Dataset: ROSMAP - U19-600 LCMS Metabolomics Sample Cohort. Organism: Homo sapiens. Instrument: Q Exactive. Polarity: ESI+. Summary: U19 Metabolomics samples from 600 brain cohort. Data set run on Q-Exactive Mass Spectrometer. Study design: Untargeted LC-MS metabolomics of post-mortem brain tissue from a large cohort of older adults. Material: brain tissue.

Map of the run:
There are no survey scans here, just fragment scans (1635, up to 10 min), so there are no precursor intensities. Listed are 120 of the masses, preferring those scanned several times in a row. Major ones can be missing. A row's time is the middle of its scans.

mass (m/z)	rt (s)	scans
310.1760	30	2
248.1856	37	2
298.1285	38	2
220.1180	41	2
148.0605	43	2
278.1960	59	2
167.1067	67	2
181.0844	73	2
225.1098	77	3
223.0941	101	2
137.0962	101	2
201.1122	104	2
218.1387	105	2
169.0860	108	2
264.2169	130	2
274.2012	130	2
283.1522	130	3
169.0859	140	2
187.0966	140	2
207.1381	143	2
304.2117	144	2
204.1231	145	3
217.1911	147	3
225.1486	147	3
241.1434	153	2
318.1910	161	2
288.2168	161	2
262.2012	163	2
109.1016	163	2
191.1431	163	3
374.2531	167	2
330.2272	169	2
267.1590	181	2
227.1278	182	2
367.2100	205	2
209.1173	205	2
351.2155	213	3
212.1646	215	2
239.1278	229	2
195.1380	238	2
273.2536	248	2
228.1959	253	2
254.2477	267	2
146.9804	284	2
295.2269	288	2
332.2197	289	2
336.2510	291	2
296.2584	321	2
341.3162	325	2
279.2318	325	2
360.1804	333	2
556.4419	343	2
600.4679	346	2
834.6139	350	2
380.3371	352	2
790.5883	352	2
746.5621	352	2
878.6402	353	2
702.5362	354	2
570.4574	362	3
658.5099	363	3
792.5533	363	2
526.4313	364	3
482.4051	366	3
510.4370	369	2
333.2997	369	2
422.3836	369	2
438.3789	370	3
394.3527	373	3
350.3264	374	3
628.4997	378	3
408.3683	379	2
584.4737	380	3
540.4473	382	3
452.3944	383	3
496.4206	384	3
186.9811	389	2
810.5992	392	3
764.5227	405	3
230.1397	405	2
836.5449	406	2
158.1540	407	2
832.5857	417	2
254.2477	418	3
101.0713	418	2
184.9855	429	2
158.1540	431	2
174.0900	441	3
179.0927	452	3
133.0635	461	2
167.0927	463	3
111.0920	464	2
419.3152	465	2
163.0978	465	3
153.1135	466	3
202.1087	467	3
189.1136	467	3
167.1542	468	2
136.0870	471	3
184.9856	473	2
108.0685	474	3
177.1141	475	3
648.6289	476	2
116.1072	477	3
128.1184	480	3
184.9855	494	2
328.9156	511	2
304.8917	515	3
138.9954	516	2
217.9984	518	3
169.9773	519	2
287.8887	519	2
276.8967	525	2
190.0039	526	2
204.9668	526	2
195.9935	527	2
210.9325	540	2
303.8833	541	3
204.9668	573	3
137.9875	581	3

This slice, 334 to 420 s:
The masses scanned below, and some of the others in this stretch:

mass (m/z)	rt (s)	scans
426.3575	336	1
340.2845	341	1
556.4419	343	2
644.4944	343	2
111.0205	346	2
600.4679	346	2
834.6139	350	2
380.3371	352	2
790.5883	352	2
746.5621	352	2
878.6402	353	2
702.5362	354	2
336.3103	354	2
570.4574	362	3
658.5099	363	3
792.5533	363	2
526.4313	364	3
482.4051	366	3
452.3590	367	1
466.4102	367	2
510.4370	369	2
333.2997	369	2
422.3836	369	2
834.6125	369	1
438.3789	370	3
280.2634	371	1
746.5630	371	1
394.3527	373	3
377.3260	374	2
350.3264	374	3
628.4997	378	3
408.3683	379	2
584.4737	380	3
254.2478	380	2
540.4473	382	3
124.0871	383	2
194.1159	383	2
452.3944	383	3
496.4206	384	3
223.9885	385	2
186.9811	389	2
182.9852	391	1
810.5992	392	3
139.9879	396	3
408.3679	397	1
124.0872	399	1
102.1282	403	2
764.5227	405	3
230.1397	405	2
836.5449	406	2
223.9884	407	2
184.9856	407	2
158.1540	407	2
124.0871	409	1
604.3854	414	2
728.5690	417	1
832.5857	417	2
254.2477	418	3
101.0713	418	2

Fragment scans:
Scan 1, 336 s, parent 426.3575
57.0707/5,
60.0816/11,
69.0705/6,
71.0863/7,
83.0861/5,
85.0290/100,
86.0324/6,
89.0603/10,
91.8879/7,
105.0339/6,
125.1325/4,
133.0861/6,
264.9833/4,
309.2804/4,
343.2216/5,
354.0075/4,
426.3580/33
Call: Level 3: C25H47NO4 | [M+H]+ | CAR 18:1 or isomer. Double-bond position and branching are not determined. Compound class: acylcarnitine.
Assigned peaks: 426.3580: C25H48NO4+ precursor; 85.0290: C4H5O2+; 83.0861: C6H11+; 71.0863: C5H11+; 69.0705: C5H9+; 60.0816: C3H10N+; 57.0707: C4H9+

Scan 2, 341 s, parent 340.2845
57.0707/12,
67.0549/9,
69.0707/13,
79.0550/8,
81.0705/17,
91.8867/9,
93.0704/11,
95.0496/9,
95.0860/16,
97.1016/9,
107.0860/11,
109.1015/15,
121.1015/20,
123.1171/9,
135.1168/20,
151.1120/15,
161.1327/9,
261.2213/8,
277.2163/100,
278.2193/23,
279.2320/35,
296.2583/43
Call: Composition C20H38NO3+; not identified further. Confidence 0.99.
Assigned peaks: 296.2583: C18H34NO2+ (loss of C2H4O); 279.2320: C18H31O2+ (loss of C2H7NO); 277.2163: C18H29O2+; 261.2213: C18H29O+; 161.1327: C12H17+; 151.1120: C10H15O+; 135.1168: C10H15+; 123.1171: C9H15+; 121.1015: C9H13+; 109.1015: C8H13+; 107.0860: C8H11+; 97.1016: C7H13+; 95.0860: C7H11+; 95.0496: C6H7O+; 93.0704: C7H9+; 81.0705: C6H9+; 79.0550: C6H7+; 69.0707: C5H9+; 67.0549: C5H7+; 57.0707: C4H9+

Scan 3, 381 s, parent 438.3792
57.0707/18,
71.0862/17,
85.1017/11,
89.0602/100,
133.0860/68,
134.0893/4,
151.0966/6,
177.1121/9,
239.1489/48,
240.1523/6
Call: C23H52NO6+; most likely C23H48O6 as [M+NH4]+. No structure assigned. Confidence 0.90. Class: Organooxygen compounds.
Assigned peaks: 239.1489: C10H23O6+; 151.0966: C6H15O4+; 85.1017: C6H13+; 71.0862: C5H11+; 57.0707: C4H9+
Ranked candidates for C23H48O6 [M+NH4]+: 0.13 2-[2-[2-[2-(2-tridecoxyethoxy)ethoxy]ethoxy]ethoxy]ethanol, CCCCCCCCCCCCCOCCOCCOCCOCCOCCO; 0.08 CCCCCCCCCCCC(C)OCCOCCOCCOCCOCCO (in silico); 0.03 CCCCCCCC(CCCCC)OCCOCCOCCOCCOCCO; 0.76 none of these

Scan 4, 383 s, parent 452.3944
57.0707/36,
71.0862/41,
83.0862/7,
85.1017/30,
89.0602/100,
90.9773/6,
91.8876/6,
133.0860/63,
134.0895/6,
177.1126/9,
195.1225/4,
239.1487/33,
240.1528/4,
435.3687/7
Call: Tentatively CCCCCCCCCCCCCCOCCOCCOCCOCCOCCO or a related isomer (C24H50O6, [M+NH4]+). Confidence 0.54. Class: Organooxygen compounds.
Assigned peaks: 435.3687: C24H51O6+ (loss of NH3); 239.1487: C10H23O6+; 195.1225: C8H19O5+; 85.1017: C6H13+; 83.0862: C6H11+; 71.0862: C5H11+; 57.0707: C4H9+

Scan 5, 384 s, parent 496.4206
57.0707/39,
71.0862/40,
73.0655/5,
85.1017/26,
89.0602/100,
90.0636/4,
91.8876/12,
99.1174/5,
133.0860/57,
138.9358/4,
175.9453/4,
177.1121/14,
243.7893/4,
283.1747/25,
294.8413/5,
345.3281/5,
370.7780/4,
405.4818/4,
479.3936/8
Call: Tentatively 3,6,9,12,15,18-Hexaoxadotriacontan-1-ol, CCCCCCCCCCCCCCOCCOCCOCCOCCOCCOCCO or a related isomer (C26H54O7, [M+NH4]+). Confidence 0.56. Class: Organooxygen compounds.
Assigned peaks: 99.1174: C7H15+; 85.1017: C6H13+; 73.0655: C4H9O+; 71.0862: C5H11+; 57.0707: C4H9+

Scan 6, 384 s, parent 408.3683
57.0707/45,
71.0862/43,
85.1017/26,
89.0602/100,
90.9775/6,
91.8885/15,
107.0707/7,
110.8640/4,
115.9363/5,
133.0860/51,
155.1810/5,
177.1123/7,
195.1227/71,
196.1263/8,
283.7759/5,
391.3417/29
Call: Tentatively 2-[2-[2-(2-tetradecoxyethoxy)ethoxy]ethoxy]ethanol, CCCCCCCCCCCCCCOCCOCCOCCOCCO or a related isomer (C22H46O5, [M+NH4]+). Confidence 0.69. Class: Organooxygen compounds.
Assigned peaks: 391.3417: C22H47O5+ (loss of NH3); 195.1227: C8H19O5+; 107.0707: C4H11O3+; 85.1017: C6H13+; 71.0862: C5H11+; 57.0707: C4H9+

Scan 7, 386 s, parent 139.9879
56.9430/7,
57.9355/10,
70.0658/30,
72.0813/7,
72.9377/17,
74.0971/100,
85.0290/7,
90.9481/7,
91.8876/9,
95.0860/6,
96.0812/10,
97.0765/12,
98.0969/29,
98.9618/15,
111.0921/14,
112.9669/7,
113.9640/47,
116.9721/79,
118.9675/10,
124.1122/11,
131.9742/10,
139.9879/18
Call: Likely inorganic or metal-containing ion. This scan alone may not settle the call. Confidence 0.78.

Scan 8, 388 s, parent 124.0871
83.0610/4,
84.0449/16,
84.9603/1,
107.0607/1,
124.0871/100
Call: Ion formula probably C6H10N3+.

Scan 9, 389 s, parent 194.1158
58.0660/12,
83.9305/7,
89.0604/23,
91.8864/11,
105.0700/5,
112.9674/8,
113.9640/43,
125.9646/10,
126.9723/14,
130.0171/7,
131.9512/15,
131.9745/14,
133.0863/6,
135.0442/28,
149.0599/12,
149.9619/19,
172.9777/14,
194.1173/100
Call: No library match. Formula: undetermined. Low-mass fragments fit 133.0863 C6H13O3+, 105.0700 C8H9+, 89.0604 C4H9O2+.

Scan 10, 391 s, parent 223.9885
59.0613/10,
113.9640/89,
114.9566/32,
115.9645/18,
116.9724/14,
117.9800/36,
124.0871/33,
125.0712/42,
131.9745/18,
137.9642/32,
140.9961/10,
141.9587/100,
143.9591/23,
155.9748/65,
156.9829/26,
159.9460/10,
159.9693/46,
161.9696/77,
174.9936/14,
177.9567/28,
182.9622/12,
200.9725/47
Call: Likely inorganic or metal-containing ion. Confidence 0.80.

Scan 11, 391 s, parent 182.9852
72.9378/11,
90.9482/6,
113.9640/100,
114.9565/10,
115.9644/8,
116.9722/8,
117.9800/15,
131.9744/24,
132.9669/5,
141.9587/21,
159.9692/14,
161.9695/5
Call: Likely inorganic or metal-containing ion. Confidence 0.80.

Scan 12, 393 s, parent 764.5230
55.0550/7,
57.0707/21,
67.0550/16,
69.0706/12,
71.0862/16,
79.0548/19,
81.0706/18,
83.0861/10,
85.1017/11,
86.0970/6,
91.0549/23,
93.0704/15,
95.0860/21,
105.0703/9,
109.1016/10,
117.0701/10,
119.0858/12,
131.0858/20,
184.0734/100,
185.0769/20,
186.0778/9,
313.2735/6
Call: Composition C43H75NO8P+; not identified further. Confidence 0.97. Class: Glycerophospholipids. This scan alone may not settle the call.
Assigned peaks: 184.0734: C5H15NO4P+; 131.0858: C10H11+; 119.0858: C9H11+; 117.0701: C9H9+; 109.1016: C8H13+; 105.0703: C8H9+; 95.0860: C7H11+; 93.0704: C7H9+; 91.0549: C7H7+; 86.0970: C5H12N+; 85.1017: C6H13+; 83.0861: C6H11+; 81.0706: C6H9+; 79.0548: C6H7+; 71.0862: C5H11+; 69.0706: C5H9+; 67.0550: C5H7+; 57.0707: C4H9+; 55.0550: C4H7+

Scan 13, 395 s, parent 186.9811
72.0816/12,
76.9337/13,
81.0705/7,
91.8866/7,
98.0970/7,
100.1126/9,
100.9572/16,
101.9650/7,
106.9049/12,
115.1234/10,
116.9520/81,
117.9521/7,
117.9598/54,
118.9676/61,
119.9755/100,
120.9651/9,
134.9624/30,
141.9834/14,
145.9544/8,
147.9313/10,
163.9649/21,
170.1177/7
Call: Likely inorganic or metal-containing ion. Confidence 0.80.

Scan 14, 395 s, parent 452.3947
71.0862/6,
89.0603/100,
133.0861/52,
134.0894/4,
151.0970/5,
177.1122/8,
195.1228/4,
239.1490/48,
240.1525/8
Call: [M+NH4]+ of C24H50O6; probably CCCCCCCCCCCCCCOCCOCCOCCOCCOCCO or a near isomer. Confidence 0.74. Class: Organooxygen compounds.
Assigned peaks: 239.1490: C10H23O6+; 195.1228: C8H19O5+; 151.0970: C6H15O4+; 71.0862: C5H11+

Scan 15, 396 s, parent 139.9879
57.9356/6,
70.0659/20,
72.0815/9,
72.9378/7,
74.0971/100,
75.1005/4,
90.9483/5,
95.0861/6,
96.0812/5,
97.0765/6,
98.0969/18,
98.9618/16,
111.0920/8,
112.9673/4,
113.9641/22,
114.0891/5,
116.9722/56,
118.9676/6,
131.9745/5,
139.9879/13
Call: Likely inorganic or metal-containing ion. This scan alone may not settle the call. Confidence 0.78.

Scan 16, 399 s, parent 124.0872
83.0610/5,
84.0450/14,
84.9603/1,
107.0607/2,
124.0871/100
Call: Composition C6H10N3+; not identified further.

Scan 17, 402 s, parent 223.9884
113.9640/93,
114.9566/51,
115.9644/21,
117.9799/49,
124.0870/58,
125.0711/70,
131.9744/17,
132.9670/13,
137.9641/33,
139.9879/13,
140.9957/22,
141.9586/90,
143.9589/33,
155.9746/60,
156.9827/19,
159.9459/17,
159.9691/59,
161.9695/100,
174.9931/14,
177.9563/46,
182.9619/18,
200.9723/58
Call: Likely inorganic or metal-containing ion. Confidence 0.80.

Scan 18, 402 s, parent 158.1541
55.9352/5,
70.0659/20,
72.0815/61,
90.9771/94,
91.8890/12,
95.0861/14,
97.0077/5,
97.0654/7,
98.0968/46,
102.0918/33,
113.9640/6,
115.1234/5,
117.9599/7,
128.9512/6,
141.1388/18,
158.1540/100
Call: C9H20NO+; most likely C9H19NO as [M+H]+. No structure assigned. This scan alone may not settle the call. Confidence 0.84.
Assigned peaks: 158.1540: C9H20NO+ precursor; 102.0918: C5H12NO+ (loss of C4H8); 98.0968: C6H12N+ (loss of C3H8O); 95.0861: C7H11+; 72.0815: C4H10N+ (loss of C5H10O); 70.0659: C4H8N+ (loss of C5H12O)
Ranked candidates for C9H19NO [M+H]+: 0.09 N-(2-methylpropyl)pentanamide, CCCCC(=O)NCC(C)C; 0.07 3-methyl-N-(2-methylpropyl)butanamide, CC(C)CNC(=O)CC(C)C; 0.03 N,N-dibutylformamide, CCCCN(C=O)CCCC; 0.81 none of these

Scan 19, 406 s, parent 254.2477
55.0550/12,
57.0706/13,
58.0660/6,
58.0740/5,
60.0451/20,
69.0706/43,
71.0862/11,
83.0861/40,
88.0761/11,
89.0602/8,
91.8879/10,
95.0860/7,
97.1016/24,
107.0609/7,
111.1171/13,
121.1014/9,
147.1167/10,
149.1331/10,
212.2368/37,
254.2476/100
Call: C16H32NO+; most likely C16H31NO as [M+H]+. No structure assigned. Confidence 0.78.
Assigned peaks: 254.2476: C16H32NO+ precursor; 212.2368: C14H30N+ (loss of C2H2O); 121.1014: C9H13+; 111.1171: C8H15+; 97.1016: C7H13+; 95.0860: C7H11+; 88.0761: C4H10NO+; 83.0861: C6H11+; 71.0862: C5H11+; 69.0706: C5H9+; 60.0451: C2H6NO+; 58.0660: C3H8N+; 57.0706: C4H9+; 55.0550: C4H7+

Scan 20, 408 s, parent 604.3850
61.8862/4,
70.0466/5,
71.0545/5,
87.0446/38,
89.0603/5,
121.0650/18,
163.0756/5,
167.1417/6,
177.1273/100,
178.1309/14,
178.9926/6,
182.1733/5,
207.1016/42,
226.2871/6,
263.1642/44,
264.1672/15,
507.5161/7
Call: Likely Cc1cc(CCC(=O)OCCOCCOCCOC(=O)CCc2cc(C)c(O)c(C(C)(C)C)c2)cc(C(C)(C)C)c1O (C34H50O8, [M+NH4]+). Confidence 0.84. Class: Benzene and substituted derivatives.
Assigned peaks: 263.1642: C16H23O3+ (*CCOC(=O)CCc1cc(C)c(O)c(C(C)(C)C)c1); 207.1016: C12H15O3+; 177.1273: C12H17O+ (*Cc1cc(C)c(O)c(C(C)(C)C)c1); 163.0756: C10H11O2+; 121.0650: C8H9O+; 87.0446: C4H7O2+
Ranked candidates for C34H50O8 [M+NH4]+: 0.84 Cc1cc(CCC(=O)OCCOCCOCCOC(=O)CCc2cc(C)c(O)c(C(C)(C)C)c2)cc(C(C)(C)C)c1O; 0.16 none of these

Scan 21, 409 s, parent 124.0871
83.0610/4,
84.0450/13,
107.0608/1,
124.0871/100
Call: Composition C6H10N3+; not identified further.

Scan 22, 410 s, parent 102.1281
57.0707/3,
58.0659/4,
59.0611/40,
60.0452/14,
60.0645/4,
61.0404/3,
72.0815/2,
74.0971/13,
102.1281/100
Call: Composition C6H16N+; not identified further.

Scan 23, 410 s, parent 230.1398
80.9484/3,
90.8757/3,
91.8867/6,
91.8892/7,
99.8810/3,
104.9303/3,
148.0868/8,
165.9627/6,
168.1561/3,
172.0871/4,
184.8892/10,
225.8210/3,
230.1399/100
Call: Composition C12H16N5+; not identified further. This scan alone may not settle the call.

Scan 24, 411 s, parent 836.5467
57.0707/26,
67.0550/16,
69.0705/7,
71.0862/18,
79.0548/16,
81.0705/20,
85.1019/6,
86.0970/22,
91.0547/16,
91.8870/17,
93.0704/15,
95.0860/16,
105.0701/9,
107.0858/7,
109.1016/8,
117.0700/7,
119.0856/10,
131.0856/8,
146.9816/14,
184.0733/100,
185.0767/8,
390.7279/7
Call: C46H79NO10P+; most likely C46H78NO10P as [M+H]+. No structure assigned. Confidence 0.90. Class: Glycerophospholipids.
Assigned peaks: 184.0733: C5H15NO4P+; 131.0856: C10H11+; 119.0856: C9H11+; 117.0700: C9H9+; 109.1016: C8H13+; 107.0858: C8H11+; 105.0701: C8H9+; 95.0860: C7H11+; 93.0704: C7H9+; 91.0547: C7H7+; 86.0970: C5H12N+; 85.1019: C6H13+; 81.0705: C6H9+; 79.0548: C6H7+; 71.0862: C5H11+; 69.0705: C5H9+; 67.0550: C5H7+; 57.0707: C4H9+

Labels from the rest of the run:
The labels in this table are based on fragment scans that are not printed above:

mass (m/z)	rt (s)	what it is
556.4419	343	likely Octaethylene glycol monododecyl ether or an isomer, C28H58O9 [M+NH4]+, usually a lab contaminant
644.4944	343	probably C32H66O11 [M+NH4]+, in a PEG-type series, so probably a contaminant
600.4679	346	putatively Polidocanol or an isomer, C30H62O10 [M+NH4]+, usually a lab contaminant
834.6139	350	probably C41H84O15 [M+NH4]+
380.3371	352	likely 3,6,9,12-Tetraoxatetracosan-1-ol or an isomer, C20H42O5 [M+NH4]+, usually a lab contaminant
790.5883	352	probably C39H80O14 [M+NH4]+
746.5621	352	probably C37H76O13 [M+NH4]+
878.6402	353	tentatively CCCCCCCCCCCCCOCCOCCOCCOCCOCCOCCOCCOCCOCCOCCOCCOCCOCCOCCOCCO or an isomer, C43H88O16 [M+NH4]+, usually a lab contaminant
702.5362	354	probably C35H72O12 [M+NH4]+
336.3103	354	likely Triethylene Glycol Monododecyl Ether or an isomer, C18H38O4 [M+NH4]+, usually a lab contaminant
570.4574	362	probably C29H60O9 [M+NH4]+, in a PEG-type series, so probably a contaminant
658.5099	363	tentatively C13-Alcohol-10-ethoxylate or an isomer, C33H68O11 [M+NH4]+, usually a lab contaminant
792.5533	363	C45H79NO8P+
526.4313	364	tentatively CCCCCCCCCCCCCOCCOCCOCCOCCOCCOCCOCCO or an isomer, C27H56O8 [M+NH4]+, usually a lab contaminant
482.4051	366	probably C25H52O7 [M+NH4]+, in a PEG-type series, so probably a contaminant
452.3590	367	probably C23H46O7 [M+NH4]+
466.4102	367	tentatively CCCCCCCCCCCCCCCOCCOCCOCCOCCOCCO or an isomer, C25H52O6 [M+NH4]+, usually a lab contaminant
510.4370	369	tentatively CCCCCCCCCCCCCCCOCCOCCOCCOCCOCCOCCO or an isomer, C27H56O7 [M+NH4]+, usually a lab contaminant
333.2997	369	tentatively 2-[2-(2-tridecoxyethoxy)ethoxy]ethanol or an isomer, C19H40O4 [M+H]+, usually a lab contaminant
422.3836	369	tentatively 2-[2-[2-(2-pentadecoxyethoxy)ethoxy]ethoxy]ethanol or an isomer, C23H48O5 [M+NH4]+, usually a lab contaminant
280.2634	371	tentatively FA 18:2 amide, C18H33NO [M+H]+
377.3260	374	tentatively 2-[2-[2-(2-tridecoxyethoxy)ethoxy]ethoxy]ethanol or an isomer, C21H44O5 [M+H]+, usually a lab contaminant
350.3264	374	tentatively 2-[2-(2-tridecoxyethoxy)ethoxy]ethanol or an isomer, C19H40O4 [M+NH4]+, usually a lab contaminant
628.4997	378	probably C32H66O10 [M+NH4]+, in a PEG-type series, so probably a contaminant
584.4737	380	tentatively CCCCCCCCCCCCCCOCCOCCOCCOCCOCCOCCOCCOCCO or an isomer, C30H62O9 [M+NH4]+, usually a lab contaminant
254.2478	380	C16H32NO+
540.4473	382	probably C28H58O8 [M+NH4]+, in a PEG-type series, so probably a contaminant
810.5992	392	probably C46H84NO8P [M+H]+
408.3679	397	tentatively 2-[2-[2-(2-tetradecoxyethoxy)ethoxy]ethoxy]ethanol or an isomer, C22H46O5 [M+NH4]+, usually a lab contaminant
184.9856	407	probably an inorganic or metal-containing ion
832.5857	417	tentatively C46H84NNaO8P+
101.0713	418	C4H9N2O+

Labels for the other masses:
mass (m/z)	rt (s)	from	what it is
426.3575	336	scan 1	tentatively CAR 18:1 or an isomer, C25H47NO4 [M+H]+
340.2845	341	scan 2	C20H38NO3+
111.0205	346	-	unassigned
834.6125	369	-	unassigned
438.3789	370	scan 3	probably C23H48O6 [M+NH4]+, in a PEG-type series, so probably a contaminant
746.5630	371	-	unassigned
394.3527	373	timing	probably [M+NH4]+ of the molecule that gives 377.3260 (C21H44O5), usually a lab contaminant
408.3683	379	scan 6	tentatively 2-[2-[2-(2-tetradecoxyethoxy)ethoxy]ethoxy]ethanol or an isomer, C22H46O5 [M+NH4]+, usually a lab contaminant
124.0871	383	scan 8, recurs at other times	tentatively C6H10N3+ (perhaps background, or a peak's tail)
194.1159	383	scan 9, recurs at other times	unassigned (perhaps background, or a peak's tail)
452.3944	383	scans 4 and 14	likely CCCCCCCCCCCCCCOCCOCCOCCOCCOCCO or an isomer, C24H50O6 [M+NH4]+, usually a lab contaminant
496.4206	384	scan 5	tentatively 3,6,9,12,15,18-Hexaoxadotriacontan-1-ol or an isomer, C26H54O7 [M+NH4]+, usually a lab contaminant
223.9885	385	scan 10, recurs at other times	probably an inorganic or metal-containing ion (perhaps background, or a peak's tail)
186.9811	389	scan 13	probably an inorganic or metal-containing ion
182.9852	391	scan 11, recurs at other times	probably an inorganic or metal-containing ion (perhaps background, or a peak's tail)
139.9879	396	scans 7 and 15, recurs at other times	probably an inorganic or metal-containing ion (perhaps background, or a peak's tail)
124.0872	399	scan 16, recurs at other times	probably C6H10N3+ (perhaps background, or a peak's tail)
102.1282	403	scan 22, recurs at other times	probably C6H16N+ (perhaps background, or a peak's tail)
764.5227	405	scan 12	probably C43H75NO8P+
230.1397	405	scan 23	probably C12H16N5+
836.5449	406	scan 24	probably C46H78NO10P [M+H]+
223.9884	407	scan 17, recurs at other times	probably an inorganic or metal-containing ion (perhaps background, or a peak's tail)
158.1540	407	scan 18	probably C9H19NO [M+H]+
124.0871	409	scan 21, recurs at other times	probably C6H10N3+ (perhaps background, or a peak's tail)
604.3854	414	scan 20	likely Cc1cc(CCC(=O)OCCOCCOCCOC(=O)CCc2cc(C)c(O)c(C(C)(C)C)c2)cc(C(C)(C)C)c1O, C34H50O8 [M+NH4]+, usually a lab contaminant
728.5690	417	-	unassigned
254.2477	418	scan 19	probably C16H31NO [M+H]+

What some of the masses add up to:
- At 374 s, 2 masses probably come from one molecule, tentatively 2-[2-[2-(2-tridecoxyethoxy)ethoxy]ethoxy]ethanol or an isomer (C21H44O5), usually a lab contaminant: 377.3260 [M+H]+ and 394.3527 [M+NH4]+.